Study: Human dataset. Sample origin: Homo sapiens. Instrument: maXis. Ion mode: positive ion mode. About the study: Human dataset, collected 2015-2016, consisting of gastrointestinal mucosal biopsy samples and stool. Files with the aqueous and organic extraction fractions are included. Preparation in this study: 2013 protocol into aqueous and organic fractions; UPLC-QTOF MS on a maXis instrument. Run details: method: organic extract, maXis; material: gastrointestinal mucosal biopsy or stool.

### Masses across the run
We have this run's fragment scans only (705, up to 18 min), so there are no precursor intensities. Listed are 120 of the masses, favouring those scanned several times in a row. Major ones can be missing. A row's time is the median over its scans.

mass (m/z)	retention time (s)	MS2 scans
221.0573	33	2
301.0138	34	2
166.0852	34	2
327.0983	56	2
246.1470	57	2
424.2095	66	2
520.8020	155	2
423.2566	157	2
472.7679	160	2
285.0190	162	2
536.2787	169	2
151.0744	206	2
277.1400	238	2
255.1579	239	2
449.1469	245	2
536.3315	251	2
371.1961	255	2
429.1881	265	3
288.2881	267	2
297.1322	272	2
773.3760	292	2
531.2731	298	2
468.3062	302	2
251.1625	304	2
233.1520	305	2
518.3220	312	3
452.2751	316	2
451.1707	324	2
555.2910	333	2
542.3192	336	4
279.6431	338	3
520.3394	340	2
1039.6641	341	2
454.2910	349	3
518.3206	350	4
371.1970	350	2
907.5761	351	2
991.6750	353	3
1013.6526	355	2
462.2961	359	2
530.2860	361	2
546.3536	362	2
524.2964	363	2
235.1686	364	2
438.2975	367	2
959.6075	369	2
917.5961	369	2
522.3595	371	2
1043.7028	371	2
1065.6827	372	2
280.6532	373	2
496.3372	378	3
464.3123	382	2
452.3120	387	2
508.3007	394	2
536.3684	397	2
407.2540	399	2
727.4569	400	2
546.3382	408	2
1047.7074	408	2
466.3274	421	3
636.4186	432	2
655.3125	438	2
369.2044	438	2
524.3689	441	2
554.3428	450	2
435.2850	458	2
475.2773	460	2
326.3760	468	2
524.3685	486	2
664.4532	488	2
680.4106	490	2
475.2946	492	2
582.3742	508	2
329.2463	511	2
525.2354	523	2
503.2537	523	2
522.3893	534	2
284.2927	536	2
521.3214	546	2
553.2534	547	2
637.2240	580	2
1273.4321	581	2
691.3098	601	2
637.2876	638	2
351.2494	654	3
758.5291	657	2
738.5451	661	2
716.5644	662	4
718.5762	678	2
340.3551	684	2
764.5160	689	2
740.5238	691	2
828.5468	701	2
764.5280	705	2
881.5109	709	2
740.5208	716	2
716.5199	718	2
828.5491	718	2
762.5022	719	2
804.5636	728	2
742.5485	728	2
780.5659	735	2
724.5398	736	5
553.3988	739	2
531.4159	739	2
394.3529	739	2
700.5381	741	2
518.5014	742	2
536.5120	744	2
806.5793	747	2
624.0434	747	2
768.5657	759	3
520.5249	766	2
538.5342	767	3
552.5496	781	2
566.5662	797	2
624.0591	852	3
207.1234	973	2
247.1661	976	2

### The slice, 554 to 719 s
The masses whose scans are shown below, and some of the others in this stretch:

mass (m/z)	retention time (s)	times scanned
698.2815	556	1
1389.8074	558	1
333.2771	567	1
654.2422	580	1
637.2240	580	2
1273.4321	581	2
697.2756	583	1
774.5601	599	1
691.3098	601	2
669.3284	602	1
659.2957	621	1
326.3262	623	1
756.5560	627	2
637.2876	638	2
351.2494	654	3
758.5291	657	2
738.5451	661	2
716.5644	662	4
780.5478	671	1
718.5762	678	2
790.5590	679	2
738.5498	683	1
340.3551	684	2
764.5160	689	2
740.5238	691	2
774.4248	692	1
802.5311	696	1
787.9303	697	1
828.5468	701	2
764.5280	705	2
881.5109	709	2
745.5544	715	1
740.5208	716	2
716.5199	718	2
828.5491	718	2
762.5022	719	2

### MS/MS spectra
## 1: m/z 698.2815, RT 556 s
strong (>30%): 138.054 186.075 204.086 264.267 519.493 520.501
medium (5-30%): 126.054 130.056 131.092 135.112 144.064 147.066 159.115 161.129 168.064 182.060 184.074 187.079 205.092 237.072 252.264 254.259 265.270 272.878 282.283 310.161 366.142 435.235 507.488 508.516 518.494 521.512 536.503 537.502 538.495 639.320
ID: Small ions: 159.115 C12H15+, 144.064 C6H10NO3+, 135.112 C5H15N2O2+, 126.054 C6H8NO2+. No formula scored well. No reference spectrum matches.

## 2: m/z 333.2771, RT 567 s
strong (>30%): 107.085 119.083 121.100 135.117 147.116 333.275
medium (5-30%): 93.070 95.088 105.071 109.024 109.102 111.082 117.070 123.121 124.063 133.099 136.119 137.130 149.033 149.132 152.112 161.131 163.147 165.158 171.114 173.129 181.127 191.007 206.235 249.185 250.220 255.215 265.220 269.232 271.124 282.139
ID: Composition C22H37O2+; not identified further. Much of the strong signal is not assigned to this ion.

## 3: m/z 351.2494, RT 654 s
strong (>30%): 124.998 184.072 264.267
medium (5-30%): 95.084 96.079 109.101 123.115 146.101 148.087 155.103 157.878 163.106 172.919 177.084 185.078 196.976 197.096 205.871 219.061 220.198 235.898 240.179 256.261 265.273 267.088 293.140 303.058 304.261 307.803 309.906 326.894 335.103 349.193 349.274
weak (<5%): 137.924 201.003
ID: Small ions: 109.101 C8H13+. No formula scored well. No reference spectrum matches.

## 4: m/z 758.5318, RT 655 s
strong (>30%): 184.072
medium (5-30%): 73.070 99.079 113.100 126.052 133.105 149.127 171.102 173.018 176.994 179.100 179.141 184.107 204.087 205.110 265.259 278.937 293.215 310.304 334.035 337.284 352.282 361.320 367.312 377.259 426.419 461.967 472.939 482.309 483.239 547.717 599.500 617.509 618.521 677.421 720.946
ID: Ion formula probably C41H77NO9P+. Likely class: Glycerophospholipids.
Fragment ions: 99.079 = C6H11O+; 176.994 = C5H6O5P+; 184.072 = C5H15NO4P+; 337.284 = C18H42O3P+; 352.282 = C21H38NO3+; 599.500 = C39H67O4+; 617.509 = C39H69O5+; 618.521 = C35H73NO5P+

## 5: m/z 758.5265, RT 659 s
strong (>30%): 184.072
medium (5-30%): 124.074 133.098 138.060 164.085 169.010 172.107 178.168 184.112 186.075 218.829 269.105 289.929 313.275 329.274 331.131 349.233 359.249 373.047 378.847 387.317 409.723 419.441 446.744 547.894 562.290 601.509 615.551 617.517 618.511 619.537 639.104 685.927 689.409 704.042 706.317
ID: Ion formula probably C41H77NO9P+. This scan alone may not settle the call.

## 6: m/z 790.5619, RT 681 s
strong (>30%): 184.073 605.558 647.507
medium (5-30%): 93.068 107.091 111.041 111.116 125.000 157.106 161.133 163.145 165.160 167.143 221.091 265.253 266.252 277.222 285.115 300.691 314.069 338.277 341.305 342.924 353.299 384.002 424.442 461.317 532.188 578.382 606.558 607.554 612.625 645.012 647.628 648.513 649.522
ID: Small ions: 167.143 C11H19O+, 111.116 C8H15+. No formula scored well. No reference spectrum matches.

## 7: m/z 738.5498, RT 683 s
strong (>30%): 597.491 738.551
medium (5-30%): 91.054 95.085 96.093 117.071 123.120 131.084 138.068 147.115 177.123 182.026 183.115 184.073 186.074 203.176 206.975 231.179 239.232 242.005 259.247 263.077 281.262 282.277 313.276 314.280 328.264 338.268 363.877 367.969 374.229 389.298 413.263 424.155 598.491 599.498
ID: Small ions: 131.084 C10H11+, 95.085 C7H11+, 91.054 C7H7+. No formula scored well. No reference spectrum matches.

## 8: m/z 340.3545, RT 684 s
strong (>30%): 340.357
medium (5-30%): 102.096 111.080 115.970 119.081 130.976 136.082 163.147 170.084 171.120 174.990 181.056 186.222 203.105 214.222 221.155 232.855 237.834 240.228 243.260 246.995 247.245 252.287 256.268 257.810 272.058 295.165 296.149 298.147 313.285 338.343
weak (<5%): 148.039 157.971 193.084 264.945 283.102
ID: Ion formula probably C22H46NO+. This scan alone may not settle the call.

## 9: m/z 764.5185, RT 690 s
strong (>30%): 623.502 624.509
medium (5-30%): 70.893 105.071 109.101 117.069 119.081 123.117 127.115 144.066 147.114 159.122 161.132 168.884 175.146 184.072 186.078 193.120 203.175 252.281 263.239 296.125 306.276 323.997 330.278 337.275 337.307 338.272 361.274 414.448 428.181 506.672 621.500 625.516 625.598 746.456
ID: Composition C43H75NO8P+; not identified further. Likely class: Glycerophospholipids.
Fragment ions: 109.101 = C8H13+; 117.069 = C9H9+; 144.066 = C6H10NO3+; 161.132 = C12H17+; 184.072 = C5H15NO4P+; 193.120 = C12H17O2+; 306.276 = C20H36NO+; 330.278 = C22H36NO+; 337.275 = C24H35N+•; 337.307 = C22H41O2+; 361.274 = C23H37O3+; 428.181 = C20H31NO7P+; 623.502 = C41H67O4+; 624.509 = C37H71NO4P+; 625.516 = C41H69O4+

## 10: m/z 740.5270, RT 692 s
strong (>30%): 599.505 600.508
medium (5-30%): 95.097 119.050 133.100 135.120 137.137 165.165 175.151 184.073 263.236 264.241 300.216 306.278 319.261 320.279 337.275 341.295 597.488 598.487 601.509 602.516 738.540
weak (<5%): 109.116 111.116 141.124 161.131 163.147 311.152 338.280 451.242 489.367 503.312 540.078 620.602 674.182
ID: Neutral losses: C2H8NO4P to 599.505. Small ions: 133.100 C10H13+. No formula scored well. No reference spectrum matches.

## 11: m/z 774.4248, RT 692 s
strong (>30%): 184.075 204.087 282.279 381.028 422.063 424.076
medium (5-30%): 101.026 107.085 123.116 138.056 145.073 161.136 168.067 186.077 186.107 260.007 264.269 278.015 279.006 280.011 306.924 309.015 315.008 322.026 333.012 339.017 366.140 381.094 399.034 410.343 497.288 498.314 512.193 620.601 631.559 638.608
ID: Small ions: 123.116 C9H15+, 107.085 C8H11+. No formula scored well. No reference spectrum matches.

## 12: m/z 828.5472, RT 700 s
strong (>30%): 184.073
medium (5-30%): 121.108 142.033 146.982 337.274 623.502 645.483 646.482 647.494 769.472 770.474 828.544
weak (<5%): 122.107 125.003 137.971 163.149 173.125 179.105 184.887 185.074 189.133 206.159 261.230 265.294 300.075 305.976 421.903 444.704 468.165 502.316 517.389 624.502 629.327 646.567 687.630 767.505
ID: Tentatively the lipid PC 40:9 (C48H78NO8P, [M+H]+).
Fragment ions: 179.105 = C11H15O2+; 184.073 = C5H15NO4P+; 337.274 = C21H37O3+; 623.502 = C41H67O4+; 646.482 = C42H64NO4+; 828.544 = precursor

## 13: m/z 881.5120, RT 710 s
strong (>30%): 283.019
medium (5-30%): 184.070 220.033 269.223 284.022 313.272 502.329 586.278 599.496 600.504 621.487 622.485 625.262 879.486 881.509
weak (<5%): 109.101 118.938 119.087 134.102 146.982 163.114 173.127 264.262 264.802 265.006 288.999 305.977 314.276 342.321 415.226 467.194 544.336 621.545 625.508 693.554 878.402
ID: Ion C45H79NaO13P+, likely [M+Na]+ of C45H79O13P; structure open. Likely class: Glycerophospholipids.
Fragment ions: 146.982 = C2H5NaO4P+; 265.006 = C6H11NaO8P+; 313.272 = C19H37O3+; 599.496 = C37H68NaO4+; 621.487 = C41H65O4+; 881.509 = precursor

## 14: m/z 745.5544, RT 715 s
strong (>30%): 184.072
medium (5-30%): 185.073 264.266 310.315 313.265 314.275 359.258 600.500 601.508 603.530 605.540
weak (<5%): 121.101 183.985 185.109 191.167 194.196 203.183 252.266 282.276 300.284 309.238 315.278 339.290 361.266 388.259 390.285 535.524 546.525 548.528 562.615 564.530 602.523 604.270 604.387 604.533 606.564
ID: Ion formula probably C41H79NO8P+. The selected precursor is its M+1 isotope peak.

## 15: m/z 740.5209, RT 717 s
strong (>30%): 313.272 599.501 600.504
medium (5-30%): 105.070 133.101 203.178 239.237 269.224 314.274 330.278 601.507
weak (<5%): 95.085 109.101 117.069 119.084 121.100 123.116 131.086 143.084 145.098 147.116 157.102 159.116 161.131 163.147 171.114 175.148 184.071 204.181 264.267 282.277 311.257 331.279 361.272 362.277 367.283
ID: phosphatidylethanolamine; PE 36:4; C41H74NO8P; [M+H]+.
Fragment ions: 105.070 = C8H9+; 119.084 = C9H11+; 133.101 = C10H13+; 203.178 = C15H23+; 264.267 = C18H34N+; 269.224 = C20H29+; 313.272 = C19H37O3+; 330.278 = C22H36NO+; 599.501 = C39H67O4+

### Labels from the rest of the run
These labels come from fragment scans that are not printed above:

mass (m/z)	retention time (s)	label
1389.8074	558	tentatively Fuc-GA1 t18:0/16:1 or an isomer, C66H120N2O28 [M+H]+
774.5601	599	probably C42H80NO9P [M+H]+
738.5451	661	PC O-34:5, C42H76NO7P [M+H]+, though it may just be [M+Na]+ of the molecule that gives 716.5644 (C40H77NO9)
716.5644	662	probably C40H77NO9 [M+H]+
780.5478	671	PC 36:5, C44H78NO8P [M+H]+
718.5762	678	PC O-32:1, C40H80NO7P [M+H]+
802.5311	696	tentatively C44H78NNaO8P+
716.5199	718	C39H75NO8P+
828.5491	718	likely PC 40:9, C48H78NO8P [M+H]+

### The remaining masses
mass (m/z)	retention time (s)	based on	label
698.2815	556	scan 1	unknown
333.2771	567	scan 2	probably C22H37O2+ (the spectrum may be mixed)
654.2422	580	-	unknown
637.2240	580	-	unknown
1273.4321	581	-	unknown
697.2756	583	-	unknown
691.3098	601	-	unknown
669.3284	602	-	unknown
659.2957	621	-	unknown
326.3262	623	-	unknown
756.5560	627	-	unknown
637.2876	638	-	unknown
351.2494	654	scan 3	unknown
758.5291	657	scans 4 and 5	tentatively C41H77NO9P+
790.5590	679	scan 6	unknown
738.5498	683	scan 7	unknown
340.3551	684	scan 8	tentatively C22H46NO+
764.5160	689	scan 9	C43H75NO8P+
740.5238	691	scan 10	unknown
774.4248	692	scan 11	unknown
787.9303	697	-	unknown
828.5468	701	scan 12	tentatively PC 40:9, C48H78NO8P [M+H]+
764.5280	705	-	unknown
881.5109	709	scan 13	probably C45H79O13P [M+Na]+
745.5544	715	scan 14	perhaps an isotope peak of C41H79NO8P+
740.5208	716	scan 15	PE 36:4, C41H74NO8P [M+H]+
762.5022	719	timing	probably [M+Na]+ of the molecule that gives 740.5208 (PE 36:4)

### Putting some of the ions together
- At 716 s, 2 masses probably come from one molecule, PE 36:4 (C41H74NO8P): 740.5208 [M+H]+ and 762.5022 [M+Na]+.